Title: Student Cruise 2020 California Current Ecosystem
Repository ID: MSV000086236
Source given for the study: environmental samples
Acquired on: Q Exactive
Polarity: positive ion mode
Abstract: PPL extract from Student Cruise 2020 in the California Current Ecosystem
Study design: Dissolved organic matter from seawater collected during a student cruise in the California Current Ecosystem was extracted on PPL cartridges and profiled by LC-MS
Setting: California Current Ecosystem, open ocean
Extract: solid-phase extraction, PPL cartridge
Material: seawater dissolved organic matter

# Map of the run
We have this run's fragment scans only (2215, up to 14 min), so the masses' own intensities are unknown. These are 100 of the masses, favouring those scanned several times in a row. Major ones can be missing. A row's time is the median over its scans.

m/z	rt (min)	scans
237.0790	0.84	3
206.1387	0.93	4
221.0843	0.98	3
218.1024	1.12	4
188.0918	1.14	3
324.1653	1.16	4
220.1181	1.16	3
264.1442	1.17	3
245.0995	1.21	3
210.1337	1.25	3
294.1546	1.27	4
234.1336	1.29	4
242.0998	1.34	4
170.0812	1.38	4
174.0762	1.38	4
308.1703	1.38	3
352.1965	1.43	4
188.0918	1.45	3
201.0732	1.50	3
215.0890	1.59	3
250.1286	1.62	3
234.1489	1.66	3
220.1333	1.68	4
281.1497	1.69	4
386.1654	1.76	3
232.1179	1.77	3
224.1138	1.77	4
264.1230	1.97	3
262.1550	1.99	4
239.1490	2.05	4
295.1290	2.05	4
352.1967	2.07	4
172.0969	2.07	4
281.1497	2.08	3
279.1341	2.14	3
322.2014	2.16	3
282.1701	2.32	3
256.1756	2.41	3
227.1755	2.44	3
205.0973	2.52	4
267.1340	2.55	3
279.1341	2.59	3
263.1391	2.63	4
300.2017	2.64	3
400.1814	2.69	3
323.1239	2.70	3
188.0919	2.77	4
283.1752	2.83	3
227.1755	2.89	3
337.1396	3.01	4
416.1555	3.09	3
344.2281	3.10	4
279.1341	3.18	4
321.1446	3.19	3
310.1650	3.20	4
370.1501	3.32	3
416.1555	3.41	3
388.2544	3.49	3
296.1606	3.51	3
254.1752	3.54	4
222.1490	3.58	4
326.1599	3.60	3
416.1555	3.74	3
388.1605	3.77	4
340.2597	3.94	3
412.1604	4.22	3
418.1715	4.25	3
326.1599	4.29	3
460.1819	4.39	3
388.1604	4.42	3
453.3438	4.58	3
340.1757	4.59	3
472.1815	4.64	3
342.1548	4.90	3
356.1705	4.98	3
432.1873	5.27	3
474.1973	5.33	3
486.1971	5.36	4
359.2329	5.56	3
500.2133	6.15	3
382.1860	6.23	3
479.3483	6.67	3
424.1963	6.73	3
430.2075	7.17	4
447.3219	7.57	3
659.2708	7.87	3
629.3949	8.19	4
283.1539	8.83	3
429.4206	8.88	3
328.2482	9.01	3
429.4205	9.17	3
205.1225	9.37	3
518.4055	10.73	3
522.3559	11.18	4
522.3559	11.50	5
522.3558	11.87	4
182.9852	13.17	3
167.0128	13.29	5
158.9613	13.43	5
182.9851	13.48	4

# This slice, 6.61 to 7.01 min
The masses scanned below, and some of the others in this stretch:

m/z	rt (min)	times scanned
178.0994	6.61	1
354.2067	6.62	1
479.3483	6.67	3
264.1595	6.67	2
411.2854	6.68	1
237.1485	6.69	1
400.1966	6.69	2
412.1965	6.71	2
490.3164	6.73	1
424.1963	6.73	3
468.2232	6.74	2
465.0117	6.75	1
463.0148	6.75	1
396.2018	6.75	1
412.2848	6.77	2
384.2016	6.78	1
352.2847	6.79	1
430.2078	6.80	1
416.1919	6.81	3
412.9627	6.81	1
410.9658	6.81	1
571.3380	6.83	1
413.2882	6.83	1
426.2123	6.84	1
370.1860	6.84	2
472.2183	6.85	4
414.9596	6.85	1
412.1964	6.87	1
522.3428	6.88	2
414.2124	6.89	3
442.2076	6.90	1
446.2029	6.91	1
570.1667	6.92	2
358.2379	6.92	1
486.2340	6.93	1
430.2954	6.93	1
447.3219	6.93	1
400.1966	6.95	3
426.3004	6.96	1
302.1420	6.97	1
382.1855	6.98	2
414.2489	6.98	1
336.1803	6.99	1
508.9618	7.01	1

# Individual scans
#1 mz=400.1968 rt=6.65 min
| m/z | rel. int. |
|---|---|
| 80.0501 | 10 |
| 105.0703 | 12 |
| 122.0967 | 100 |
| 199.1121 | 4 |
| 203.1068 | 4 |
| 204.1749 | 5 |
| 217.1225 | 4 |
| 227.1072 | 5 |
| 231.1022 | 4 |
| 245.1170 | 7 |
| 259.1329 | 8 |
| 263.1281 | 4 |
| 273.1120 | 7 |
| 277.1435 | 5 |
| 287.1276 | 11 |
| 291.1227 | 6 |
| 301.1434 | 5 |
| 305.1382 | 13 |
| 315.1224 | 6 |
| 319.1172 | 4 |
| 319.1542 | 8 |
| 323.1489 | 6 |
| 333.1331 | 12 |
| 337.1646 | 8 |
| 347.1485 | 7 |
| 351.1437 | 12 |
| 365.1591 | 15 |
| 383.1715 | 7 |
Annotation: The ion is C19H30NO8+.
Fragment ions:
  105.0703: C8H9+
  199.1121: C14H15O+
  203.1068: C13H15O2+
  204.1749: C14H22N+
  217.1225: C14H17O2+
  259.1329: C16H19O3+
  263.1281: C15H19O4+
  277.1435: C16H21O4+
  319.1542: C18H23O5+
  383.1715: C19H27O8+ (loss of NH3)

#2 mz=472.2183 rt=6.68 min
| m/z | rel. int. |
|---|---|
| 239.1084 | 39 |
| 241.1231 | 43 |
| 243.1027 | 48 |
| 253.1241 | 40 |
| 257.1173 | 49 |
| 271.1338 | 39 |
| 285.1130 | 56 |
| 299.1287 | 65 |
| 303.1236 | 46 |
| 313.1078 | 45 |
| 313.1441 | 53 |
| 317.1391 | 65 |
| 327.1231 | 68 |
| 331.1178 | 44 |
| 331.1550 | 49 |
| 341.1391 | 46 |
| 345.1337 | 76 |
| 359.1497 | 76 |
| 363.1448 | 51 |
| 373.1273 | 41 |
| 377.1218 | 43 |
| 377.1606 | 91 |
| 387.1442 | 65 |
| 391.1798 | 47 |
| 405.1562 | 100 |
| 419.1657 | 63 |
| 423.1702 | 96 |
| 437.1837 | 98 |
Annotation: Likely formula C22H30O10 ([M+NH4]+, ion C22H34NO10+).
Fragment ions:
  239.1084: C16H15O2+
  241.1231: C16H17O2+
  243.1027: C15H15O3+
  253.1241: C17H17O2+
  257.1173: C16H17O3+
  313.1441: C19H21O4+
  327.1231: C19H19O5+
  331.1550: C19H23O5+
  341.1391: C20H21O5+
  345.1337: C19H21O6+
  359.1497: C20H23O6+
  363.1448: C19H23O7+
  377.1606: C20H25O7+
  387.1442: C21H23O7+
  405.1562: C21H25O8+

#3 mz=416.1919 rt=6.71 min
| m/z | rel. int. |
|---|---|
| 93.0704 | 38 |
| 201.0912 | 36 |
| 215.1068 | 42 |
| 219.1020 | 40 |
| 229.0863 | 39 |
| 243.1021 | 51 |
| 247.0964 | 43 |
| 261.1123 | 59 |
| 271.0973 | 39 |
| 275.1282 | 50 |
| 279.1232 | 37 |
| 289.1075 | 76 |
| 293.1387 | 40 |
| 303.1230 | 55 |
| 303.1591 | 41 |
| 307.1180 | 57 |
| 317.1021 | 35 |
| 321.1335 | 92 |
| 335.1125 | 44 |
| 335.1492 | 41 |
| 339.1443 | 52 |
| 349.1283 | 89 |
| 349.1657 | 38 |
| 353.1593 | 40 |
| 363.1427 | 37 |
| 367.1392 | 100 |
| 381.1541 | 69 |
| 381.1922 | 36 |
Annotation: Likely formula C19H26O9 ([M+NH4]+, ion C19H30NO9+).
Fragment ions:
  93.0704: C7H9+
  201.0912: C13H13O2+
  215.1068: C14H15O2+
  219.1020: C13H15O3+
  271.0973: C16H15O4+
  275.1282: C16H19O4+
  279.1232: C15H19O5+
  289.1075: C16H17O5+
  293.1387: C16H21O5+
  303.1230: C17H19O5+
  307.1180: C16H19O6+
  317.1021: C17H17O6+
  321.1335: C17H21O6+
  335.1492: C18H23O6+
  339.1443: C17H23O7+ (loss of C2H7NO2)
  349.1283: C18H21O7+
  367.1392: C18H23O8+

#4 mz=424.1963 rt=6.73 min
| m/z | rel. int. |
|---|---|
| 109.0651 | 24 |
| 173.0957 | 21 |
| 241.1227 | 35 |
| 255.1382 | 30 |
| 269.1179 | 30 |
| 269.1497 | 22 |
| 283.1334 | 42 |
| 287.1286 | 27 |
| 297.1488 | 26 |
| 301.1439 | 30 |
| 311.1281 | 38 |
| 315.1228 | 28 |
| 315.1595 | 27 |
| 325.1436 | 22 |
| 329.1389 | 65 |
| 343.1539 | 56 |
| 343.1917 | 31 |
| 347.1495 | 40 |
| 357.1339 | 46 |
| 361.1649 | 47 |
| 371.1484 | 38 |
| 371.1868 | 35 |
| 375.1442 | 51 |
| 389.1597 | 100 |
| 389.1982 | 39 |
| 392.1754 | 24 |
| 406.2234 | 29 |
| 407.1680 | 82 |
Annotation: Likely formula C21H26O8 ([M+NH4]+, ion C21H30NO8+).
Fragment ions:
  109.0651: C7H9O+
  173.0957: C12H13O+
  241.1227: C16H17O2+
  255.1382: C17H19O2+
  283.1334: C18H19O3+
  287.1286: C17H19O4+
  297.1488: C19H21O3+
  301.1439: C18H21O4+
  311.1281: C19H19O4+
  315.1228: C18H19O5+
  315.1595: C19H23O4+
  325.1436: C20H21O4+
  329.1389: C19H21O5+
  347.1495: C19H23O6+ (loss of C2H7NO2)
  357.1339: C20H21O6+
  361.1649: C20H25O6+ (loss of CH5NO2)
  375.1442: C20H23O7+
  389.1597: C21H25O7+ (loss of H2O + NH3)

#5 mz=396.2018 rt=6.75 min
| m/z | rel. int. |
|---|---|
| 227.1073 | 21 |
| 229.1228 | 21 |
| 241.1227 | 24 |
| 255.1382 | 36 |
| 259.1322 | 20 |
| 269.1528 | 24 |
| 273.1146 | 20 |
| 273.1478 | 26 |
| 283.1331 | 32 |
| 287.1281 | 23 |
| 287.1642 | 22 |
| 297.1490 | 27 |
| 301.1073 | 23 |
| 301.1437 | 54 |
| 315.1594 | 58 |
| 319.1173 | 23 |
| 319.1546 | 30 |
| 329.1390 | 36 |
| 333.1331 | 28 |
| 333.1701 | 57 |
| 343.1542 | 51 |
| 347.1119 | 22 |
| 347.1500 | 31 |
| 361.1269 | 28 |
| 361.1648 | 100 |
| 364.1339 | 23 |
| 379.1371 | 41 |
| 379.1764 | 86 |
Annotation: Likely formula C20H26O7 ([M+NH4]+, ion C20H30NO7+).
Fragment ions:
  229.1228: C15H17O2+
  255.1382: C17H19O2+
  283.1331: C18H19O3+
  287.1281: C17H19O4+
  287.1642: C18H23O3+
  297.1490: C19H21O3+
  301.1073: C17H17O5+
  301.1437: C18H21O4+
  315.1594: C19H23O4+
  319.1546: C18H23O5+ (loss of C2H7NO2)
  329.1390: C19H21O5+
  333.1701: C19H25O5+ (loss of CH5NO2)
  343.1542: C20H23O5+ (loss of 2 H2O + NH3)
  347.1500: C19H23O6+
  361.1648: C20H25O6+ (loss of H2O + NH3)
  379.1764: C20H27O7+ (loss of NH3)

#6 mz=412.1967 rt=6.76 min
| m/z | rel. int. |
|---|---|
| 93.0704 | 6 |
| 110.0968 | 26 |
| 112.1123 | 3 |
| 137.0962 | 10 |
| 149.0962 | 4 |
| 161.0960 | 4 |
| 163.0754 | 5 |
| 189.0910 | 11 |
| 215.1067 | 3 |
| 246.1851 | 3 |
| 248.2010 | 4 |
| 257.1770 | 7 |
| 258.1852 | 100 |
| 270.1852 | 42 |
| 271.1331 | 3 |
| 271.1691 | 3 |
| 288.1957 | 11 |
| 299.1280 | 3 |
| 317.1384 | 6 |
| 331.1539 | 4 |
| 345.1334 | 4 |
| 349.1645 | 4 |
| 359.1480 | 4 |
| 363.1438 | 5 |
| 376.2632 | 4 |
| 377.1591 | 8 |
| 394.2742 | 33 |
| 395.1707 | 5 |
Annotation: The ion is C20H30NO8+.
Fragment ions:
  93.0704: C7H9+
  137.0962: C9H13O+
  161.0960: C11H13O+
  163.0754: C10H11O2+
  189.0910: C12H13O2+
  248.2010: C16H26NO+
  258.1852: C17H24NO+
  345.1334: C19H21O6+
  395.1707: C20H27O8+ (loss of NH3)

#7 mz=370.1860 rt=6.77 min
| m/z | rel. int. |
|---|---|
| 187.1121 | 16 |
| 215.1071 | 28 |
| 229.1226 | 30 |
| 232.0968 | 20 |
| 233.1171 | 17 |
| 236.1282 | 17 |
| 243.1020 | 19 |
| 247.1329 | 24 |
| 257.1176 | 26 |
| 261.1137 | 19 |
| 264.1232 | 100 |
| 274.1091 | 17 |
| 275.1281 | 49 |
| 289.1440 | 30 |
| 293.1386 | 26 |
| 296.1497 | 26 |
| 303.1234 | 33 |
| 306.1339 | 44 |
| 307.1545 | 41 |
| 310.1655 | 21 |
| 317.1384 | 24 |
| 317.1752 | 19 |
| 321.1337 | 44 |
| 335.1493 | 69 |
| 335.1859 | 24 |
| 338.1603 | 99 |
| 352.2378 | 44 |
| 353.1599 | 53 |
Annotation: The ion is C18H28NO7+.
Fragment ions:
  187.1121: C13H15O+
  229.1226: C15H17O2+
  233.1171: C14H17O3+
  236.1282: C13H18NO3+
  243.1020: C15H15O3+
  247.1329: C15H19O3+
  257.1176: C16H17O3+
  261.1137: C15H17O4+
  264.1232: C14H18NO4+
  274.1091: C15H16NO4+
  275.1281: C16H19O4+
  289.1440: C17H21O4+
  293.1386: C16H21O5+ (loss of C2H7NO2)
  296.1497: C15H22NO5+ (loss of C3H6O2)
  303.1234: C17H19O5+
  306.1339: C16H20NO5+
  307.1545: C17H23O5+ (loss of CH5NO2)
  310.1655: C16H24NO5+ (loss of C2H4O2)
  321.1337: C17H21O6+
  335.1493: C18H23O6+ (loss of H2O + NH3)
  338.1603: C17H24NO6+ (loss of CH4O)
  353.1599: C18H25O7+ (loss of NH3)

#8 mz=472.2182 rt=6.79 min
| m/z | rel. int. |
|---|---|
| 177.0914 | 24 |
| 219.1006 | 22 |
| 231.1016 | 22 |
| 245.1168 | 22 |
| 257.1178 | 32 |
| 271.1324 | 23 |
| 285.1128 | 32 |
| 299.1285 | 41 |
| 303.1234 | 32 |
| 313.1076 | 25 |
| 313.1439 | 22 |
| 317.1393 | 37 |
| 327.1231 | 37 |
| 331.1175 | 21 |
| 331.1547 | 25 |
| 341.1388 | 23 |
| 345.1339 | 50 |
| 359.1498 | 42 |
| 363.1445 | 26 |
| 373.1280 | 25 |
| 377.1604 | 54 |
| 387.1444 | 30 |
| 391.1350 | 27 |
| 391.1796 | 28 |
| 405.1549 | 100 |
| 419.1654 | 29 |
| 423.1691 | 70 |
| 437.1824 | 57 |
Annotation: The ion is C22H34NO10+.
Fragment ions:
  177.0914: C11H13O2+
  231.1016: C14H15O3+
  257.1178: C16H17O3+
  313.1439: C19H21O4+
  327.1231: C19H19O5+
  331.1547: C19H23O5+
  341.1388: C20H21O5+
  345.1339: C19H21O6+
  359.1498: C20H23O6+
  363.1445: C19H23O7+
  377.1604: C20H25O7+
  387.1444: C21H23O7+
  405.1549: C21H25O8+
  437.1824: C22H29O9+ (loss of H2O + NH3)

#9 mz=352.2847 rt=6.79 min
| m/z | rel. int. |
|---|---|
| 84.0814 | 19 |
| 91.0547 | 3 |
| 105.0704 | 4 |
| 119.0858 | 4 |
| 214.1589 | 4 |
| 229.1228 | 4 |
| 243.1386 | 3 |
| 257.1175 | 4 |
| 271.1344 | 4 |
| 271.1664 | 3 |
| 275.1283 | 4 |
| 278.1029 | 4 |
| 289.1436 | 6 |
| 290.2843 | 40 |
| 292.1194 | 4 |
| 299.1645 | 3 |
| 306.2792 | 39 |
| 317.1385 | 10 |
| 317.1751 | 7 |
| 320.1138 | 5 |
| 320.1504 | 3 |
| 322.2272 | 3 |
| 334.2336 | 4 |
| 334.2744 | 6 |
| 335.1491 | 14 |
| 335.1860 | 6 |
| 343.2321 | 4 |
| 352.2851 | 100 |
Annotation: The ion is C21H38NO3+.
Fragment ions:
  84.0814: C5H10N+
  91.0547: C7H7+
  105.0704: C8H9+
  119.0858: C9H11+
  290.2843: C20H36N+ (loss of CH2O3)
  306.2792: C20H36NO+ (loss of CH2O2)
  334.2744: C21H36NO2+ (loss of H2O)
  352.2851: C21H38NO3+ (precursor)

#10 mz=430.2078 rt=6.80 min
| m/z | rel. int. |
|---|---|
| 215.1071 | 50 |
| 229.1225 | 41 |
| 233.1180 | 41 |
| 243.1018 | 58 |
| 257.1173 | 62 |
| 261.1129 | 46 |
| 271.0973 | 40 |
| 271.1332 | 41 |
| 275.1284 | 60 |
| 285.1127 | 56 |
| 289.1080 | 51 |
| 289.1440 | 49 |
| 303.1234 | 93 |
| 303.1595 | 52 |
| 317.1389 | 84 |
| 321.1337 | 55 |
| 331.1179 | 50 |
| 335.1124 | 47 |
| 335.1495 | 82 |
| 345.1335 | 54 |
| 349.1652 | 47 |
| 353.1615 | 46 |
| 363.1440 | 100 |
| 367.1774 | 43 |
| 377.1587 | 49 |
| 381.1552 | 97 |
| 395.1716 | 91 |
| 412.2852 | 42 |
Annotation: Likely formula C20H28O9 ([M+NH4]+, ion C20H32NO9+).
Fragment ions:
  215.1071: C14H15O2+
  229.1225: C15H17O2+
  233.1180: C14H17O3+
  271.1332: C17H19O3+
  285.1127: C17H17O4+
  289.1440: C17H21O4+
  303.1234: C17H19O5+
  303.1595: C18H23O4+
  317.1389: C18H21O5+
  321.1337: C17H21O6+
  331.1179: C18H19O6+
  335.1495: C18H23O6+
  345.1335: C19H21O6+
  349.1652: C19H25O6+
  353.1615: C18H25O7+ (loss of C2H7NO2)
  363.1440: C19H23O7+
  367.1774: C19H27O7+ (loss of CH5NO2)
  381.1552: C19H25O8+
  395.1716: C20H27O8+ (loss of H2O + NH3)

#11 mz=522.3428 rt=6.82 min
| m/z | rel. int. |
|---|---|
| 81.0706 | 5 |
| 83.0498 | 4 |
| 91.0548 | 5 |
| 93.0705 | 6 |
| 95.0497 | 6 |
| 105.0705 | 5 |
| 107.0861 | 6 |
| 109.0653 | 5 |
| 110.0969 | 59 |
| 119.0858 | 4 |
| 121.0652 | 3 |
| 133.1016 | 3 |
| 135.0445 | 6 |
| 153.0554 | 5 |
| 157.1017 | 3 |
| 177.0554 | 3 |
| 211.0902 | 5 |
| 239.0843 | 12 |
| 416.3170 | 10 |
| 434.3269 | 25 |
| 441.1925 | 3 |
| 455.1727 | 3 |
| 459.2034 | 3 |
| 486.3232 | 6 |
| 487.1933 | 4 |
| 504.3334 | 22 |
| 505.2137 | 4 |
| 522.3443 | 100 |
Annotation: The ion is C29H48NO7+.
Fragment ions:
  81.0706: C6H9+
  83.0498: C5H7O+
  91.0548: C7H7+
  93.0705: C7H9+
  95.0497: C6H7O+
  105.0705: C8H9+
  107.0861: C8H11+
  109.0653: C7H9O+
  110.0969: C7H12N+
  119.0858: C9H11+
  121.0652: C8H9O+
  133.1016: C10H13+
  135.0445: C8H7O2+
  153.0554: C8H9O3+
  157.1017: C12H13+
  177.0554: C10H9O3+
  416.3170: C26H42NO3+
  434.3269: C26H44NO4+ (loss of C3H4O3)
  486.3232: C29H44NO5+ (loss of 2 H2O)
  504.3334: C29H46NO6+ (loss of H2O)
  522.3443: C29H48NO7+ (precursor)

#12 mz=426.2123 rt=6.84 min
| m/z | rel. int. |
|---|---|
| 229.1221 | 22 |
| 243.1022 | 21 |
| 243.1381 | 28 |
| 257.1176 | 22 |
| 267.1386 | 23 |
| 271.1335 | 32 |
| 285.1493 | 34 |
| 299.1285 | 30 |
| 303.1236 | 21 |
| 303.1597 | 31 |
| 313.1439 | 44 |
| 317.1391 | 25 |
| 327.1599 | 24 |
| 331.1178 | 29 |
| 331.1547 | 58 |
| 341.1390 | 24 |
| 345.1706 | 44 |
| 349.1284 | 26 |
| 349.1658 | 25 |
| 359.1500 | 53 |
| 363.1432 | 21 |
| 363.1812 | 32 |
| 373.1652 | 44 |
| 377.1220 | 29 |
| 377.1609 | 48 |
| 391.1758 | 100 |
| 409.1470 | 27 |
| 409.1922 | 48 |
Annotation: Likely formula C21H28O8 ([M+NH4]+, ion C21H32NO8+).
Fragment ions:
  243.1381: C16H19O2+
  267.1386: C18H19O2+
  285.1493: C18H21O3+
  299.1285: C18H19O4+
  303.1597: C18H23O4+
  313.1439: C19H21O4+
  317.1391: C18H21O5+
  327.1599: C20H23O4+
  331.1178: C18H19O6+
  331.1547: C19H23O5+
  341.1390: C20H21O5+
  345.1706: C20H25O5+
  349.1284: C18H21O7+
  349.1658: C19H25O6+ (loss of C2H7NO2)
  359.1500: C20H23O6+
  363.1812: C20H27O6+ (loss of CH5NO2)
  373.1652: C21H25O6+ (loss of 2 H2O + NH3)
  377.1609: C20H25O7+
  391.1758: C21H27O7+ (loss of H2O + NH3)

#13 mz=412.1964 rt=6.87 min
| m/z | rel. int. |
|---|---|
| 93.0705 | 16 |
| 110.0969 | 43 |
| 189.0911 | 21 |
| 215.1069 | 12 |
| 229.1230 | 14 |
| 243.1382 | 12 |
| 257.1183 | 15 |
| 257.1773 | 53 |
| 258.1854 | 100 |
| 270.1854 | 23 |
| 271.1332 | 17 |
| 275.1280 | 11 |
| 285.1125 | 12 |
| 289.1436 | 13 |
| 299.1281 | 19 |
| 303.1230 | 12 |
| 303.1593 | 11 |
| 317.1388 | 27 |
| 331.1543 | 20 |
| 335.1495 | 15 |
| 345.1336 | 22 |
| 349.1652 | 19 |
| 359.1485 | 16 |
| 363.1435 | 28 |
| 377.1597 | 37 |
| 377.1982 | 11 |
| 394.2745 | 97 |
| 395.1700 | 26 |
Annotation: The ion is C20H30NO8+.
Fragment ions:
  93.0705: C7H9+
  189.0911: C12H13O2+
  215.1069: C14H15O2+
  229.1230: C15H17O2+
  243.1382: C16H19O2+
  258.1854: C17H24NO+
  270.1854: C18H24NO+
  271.1332: C17H19O3+
  275.1280: C16H19O4+
  285.1125: C17H17O4+
  289.1436: C17H21O4+
  299.1281: C18H19O4+
  303.1230: C17H19O5+
  303.1593: C18H23O4+
  317.1388: C18H21O5+
  331.1543: C19H23O5+
  335.1495: C18H23O6+ (loss of C2H7NO2)
  345.1336: C19H21O6+
  349.1652: C19H25O6+ (loss of CH5NO2)
  377.1597: C20H25O7+ (loss of H2O + NH3)

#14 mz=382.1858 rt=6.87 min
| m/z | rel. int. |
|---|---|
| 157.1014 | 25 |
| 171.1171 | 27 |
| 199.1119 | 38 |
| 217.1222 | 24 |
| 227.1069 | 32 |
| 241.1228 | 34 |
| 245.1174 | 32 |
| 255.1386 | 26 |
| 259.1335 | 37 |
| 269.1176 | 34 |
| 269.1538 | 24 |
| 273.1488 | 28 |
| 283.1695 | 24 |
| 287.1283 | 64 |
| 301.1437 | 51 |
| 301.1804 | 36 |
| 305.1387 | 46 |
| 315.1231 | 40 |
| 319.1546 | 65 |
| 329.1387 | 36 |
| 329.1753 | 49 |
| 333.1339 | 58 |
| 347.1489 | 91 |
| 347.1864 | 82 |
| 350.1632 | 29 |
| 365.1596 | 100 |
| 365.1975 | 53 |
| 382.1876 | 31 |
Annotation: Likely formula C19H24O7 ([M+NH4]+, ion C19H28NO7+).
Fragment ions:
  157.1014: C12H13+
  171.1171: C13H15+
  199.1119: C14H15O+
  217.1222: C14H17O2+
  241.1228: C16H17O2+
  245.1174: C15H17O3+
  255.1386: C17H19O2+
  259.1335: C16H19O3+
  269.1176: C17H17O3+
  269.1538: C18H21O2+
  273.1488: C17H21O3+
  287.1283: C17H19O4+
  301.1437: C18H21O4+
  305.1387: C17H21O5+ (loss of C2H7NO2)
  315.1231: C18H19O5+
  319.1546: C18H23O5+ (loss of CH5NO2)
  329.1387: C19H21O5+ (loss of 2 H2O + NH3)
  333.1339: C18H21O6+
  365.1596: C19H25O7+ (loss of NH3)
  382.1876: C19H28NO7+ (precursor)

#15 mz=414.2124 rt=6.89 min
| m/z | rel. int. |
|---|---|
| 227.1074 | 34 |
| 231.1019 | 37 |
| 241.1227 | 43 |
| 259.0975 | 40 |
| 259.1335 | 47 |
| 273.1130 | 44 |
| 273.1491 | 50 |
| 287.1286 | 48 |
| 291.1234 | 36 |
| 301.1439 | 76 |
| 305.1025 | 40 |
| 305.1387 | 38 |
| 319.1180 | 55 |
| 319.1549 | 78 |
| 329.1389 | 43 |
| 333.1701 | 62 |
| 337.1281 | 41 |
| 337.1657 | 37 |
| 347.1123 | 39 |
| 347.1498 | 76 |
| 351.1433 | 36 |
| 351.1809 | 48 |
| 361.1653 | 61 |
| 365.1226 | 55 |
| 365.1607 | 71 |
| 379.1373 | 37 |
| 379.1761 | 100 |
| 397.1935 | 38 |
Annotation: Likely formula C20H28O8 ([M+NH4]+, ion C20H32NO8+).
Fragment ions:
  227.1074: C15H15O2+
  273.1491: C17H21O3+
  287.1286: C17H19O4+
  301.1439: C18H21O4+
  305.1387: C17H21O5+
  319.1180: C17H19O6+
  319.1549: C18H23O5+
  329.1389: C19H21O5+
  333.1701: C19H25O5+
  337.1657: C18H25O6+ (loss of C2H7NO2)
  347.1498: C19H23O6+
  351.1809: C19H27O6+ (loss of CH5NO2)
  361.1653: C20H25O6+ (loss of 2 H2O + NH3)
  365.1607: C19H25O7+
  379.1761: C20H27O7+ (loss of H2O + NH3)

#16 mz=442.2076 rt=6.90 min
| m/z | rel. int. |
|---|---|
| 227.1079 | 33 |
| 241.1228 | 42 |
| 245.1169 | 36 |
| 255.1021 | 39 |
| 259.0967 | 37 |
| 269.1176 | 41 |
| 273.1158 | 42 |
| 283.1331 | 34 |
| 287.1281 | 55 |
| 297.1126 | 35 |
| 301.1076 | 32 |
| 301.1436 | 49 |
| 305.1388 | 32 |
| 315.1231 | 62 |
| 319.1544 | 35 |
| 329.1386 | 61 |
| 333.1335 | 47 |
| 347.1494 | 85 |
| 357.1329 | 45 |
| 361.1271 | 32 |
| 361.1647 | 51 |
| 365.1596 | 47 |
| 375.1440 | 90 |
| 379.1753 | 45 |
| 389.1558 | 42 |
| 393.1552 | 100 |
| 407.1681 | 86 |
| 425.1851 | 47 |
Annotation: Likely formula C21H28O9 ([M+NH4]+, ion C21H32NO9+).
Fragment ions:
  227.1079: C15H15O2+
  241.1228: C16H17O2+
  283.1331: C18H19O3+
  297.1126: C18H17O4+
  301.1436: C18H21O4+
  305.1388: C17H21O5+
  315.1231: C18H19O5+
  319.1544: C18H23O5+
  329.1386: C19H21O5+
  333.1335: C18H21O6+
  347.1494: C19H23O6+
  361.1647: C20H25O6+
  365.1596: C19H25O7+ (loss of C2H7NO2)
  375.1440: C20H23O7+
  379.1753: C20H27O7+ (loss of CH5NO2)
  393.1552: C20H25O8+

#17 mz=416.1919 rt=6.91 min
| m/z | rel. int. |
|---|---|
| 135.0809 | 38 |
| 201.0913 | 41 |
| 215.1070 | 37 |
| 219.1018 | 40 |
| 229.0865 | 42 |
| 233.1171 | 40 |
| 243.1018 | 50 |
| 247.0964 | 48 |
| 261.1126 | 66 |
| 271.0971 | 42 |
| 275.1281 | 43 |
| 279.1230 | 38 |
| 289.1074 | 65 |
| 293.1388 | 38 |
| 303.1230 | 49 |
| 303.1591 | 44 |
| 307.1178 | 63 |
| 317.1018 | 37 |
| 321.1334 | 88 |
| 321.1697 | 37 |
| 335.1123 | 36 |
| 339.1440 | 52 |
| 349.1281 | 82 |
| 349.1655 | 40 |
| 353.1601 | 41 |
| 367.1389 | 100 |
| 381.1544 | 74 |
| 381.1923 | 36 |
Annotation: Likely formula C19H26O9 ([M+NH4]+, ion C19H30NO9+).
Fragment ions:
  135.0809: C9H11O+
  201.0913: C13H13O2+
  215.1070: C14H15O2+
  219.1018: C13H15O3+
  233.1171: C14H17O3+
  271.0971: C16H15O4+
  275.1281: C16H19O4+
  279.1230: C15H19O5+
  289.1074: C16H17O5+
  293.1388: C16H21O5+
  303.1230: C17H19O5+
  307.1178: C16H19O6+
  321.1334: C17H21O6+
  321.1697: C18H25O5+ (loss of CH5NO4)
  339.1440: C17H23O7+ (loss of C2H7NO2)
  353.1601: C18H25O7+ (loss of CH5NO2)
  367.1389: C18H23O8+

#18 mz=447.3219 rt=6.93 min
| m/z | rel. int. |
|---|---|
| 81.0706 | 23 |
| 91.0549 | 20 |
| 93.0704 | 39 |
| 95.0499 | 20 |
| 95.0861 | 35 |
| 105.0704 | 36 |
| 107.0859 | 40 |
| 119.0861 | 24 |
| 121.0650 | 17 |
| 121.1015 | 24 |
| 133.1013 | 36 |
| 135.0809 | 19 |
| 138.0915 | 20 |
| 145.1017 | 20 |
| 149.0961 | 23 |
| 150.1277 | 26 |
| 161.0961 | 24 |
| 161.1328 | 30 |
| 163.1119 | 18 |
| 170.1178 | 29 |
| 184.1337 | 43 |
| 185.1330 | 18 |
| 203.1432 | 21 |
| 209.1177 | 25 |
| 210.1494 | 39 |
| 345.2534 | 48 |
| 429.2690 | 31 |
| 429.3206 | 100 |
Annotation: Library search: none. No confident formula. Small ions: 170.1178 C9H16NO2+, 163.1119 C11H15O+, 161.1328 C12H17+, 150.1277 C10H16N+, 145.1017 C11H13+, 138.0915 C8H12NO+, 135.0809 C9H11O+, 133.1013 C10H13+, 121.1015 C9H13+, 121.0650 C8H9O+, 119.0861 C9H11+, 107.0859 C8H11+, 105.0704 C8H9+, 95.0861 C7H11+, 95.0499 C6H7O+, 93.0704 C7H9+, 91.0549 C7H7+, 81.0706 C6H9+.

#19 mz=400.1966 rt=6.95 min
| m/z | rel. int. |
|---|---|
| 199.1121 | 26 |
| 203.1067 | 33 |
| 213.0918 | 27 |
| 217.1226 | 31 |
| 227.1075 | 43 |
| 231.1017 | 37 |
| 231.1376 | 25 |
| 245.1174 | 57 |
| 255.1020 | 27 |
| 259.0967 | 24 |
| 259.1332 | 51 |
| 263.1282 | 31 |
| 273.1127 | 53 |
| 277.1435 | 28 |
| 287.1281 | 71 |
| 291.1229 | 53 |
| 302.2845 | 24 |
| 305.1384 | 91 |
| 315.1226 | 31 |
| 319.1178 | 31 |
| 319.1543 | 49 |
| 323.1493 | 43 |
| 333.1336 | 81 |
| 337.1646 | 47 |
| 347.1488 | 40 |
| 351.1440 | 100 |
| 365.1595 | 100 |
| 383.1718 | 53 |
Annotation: Likely formula C19H26O8 ([M+NH4]+, ion C19H30NO8+).
Fragment ions:
  199.1121: C14H15O+
  203.1067: C13H15O2+
  213.0918: C14H13O2+
  217.1226: C14H17O2+
  255.1020: C16H15O3+
  259.1332: C16H19O3+
  263.1282: C15H19O4+
  273.1127: C16H17O4+
  277.1435: C16H21O4+
  287.1281: C17H19O4+
  291.1229: C16H19O5+
  319.1178: C17H19O6+
  319.1543: C18H23O5+
  323.1493: C17H23O6+ (loss of C2H7NO2)
  333.1336: C18H21O6+
  351.1440: C18H23O7+
  383.1718: C19H27O8+ (loss of NH3)

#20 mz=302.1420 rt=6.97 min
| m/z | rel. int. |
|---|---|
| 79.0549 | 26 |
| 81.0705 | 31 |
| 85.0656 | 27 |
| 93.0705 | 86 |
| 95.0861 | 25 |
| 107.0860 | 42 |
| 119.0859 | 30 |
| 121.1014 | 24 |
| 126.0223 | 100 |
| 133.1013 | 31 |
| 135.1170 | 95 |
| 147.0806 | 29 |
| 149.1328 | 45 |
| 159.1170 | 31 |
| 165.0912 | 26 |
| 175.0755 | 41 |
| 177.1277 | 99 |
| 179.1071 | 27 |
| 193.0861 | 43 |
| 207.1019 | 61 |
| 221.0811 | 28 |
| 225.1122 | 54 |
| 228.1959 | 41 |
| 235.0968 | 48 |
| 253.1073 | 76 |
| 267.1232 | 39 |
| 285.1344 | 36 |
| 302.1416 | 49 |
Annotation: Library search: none. Tentative formulas, best first: C14H24NO4S+, score 0.68. The first would be C14H23NO4S as [M+H]+. If C14H24NO4S+: assigned ions: 225.1122 C12H17O4+, 207.1019 C12H15O3+, 193.0861 C11H13O3+, 179.1071 C11H15O2+, 177.1277 C12H17O+, 175.0755 C11H11O2+, 165.0912 C10H13O2+, 159.1170 C12H15+, 149.1328 C11H17+, 147.0806 C10H11O+, 135.1170 C10H15+, 133.1013 C10H13+, 126.0223 C2H8NO3S+, 121.1014 C9H13+, 119.0859 C9H11+, 107.0860 C8H11+, 95.0861 C7H11+, 93.0705 C7H9+, 85.0656 C5H9O+, 81.0705 C6H9+, 79.0549 C6H7+.

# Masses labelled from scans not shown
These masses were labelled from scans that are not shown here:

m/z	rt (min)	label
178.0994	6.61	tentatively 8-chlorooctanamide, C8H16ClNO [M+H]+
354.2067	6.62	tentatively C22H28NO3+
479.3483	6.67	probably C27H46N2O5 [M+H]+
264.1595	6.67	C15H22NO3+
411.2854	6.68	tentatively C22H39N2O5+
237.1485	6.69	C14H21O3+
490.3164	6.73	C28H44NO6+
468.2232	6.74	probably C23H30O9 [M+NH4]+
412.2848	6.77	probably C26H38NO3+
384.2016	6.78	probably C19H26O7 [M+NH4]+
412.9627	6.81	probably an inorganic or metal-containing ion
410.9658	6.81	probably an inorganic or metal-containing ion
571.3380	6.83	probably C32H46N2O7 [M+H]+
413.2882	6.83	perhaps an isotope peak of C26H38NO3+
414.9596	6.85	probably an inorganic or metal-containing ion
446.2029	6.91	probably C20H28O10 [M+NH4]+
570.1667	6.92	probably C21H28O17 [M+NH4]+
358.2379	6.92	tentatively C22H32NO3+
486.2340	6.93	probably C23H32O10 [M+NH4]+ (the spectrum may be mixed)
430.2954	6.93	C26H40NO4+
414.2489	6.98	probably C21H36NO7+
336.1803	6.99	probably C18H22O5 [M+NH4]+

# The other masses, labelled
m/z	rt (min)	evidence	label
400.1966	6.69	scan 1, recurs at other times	C19H30NO8+ (perhaps background, or a peak's tail)
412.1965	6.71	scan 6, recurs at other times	C20H30NO8+ (perhaps background, or a peak's tail)
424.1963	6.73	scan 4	probably C21H26O8 [M+NH4]+
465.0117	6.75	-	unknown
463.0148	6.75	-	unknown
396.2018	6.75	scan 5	probably C20H26O7 [M+NH4]+
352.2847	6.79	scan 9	C21H38NO3+
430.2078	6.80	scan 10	probably C20H28O9 [M+NH4]+
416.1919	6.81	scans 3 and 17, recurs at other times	probably C19H26O9 [M+NH4]+ (perhaps background, or a peak's tail)
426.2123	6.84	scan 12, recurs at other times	probably C21H28O8 [M+NH4]+ (perhaps background, or a peak's tail)
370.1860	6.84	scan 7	C18H28NO7+
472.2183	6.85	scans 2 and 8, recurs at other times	probably C22H30O10 [M+NH4]+ (perhaps background, or a peak's tail)
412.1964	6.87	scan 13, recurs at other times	C20H30NO8+ (perhaps background, or a peak's tail)
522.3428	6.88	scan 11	C29H48NO7+
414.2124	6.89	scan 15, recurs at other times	probably C20H28O8 [M+NH4]+ (perhaps background, or a peak's tail)
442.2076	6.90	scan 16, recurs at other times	probably C21H28O9 [M+NH4]+ (perhaps background, or a peak's tail)
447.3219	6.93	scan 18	unknown
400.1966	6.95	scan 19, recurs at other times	probably C19H26O8 [M+NH4]+ (perhaps background, or a peak's tail)
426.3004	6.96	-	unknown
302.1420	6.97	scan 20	unknown
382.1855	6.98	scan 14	probably C19H24O7 [M+NH4]+
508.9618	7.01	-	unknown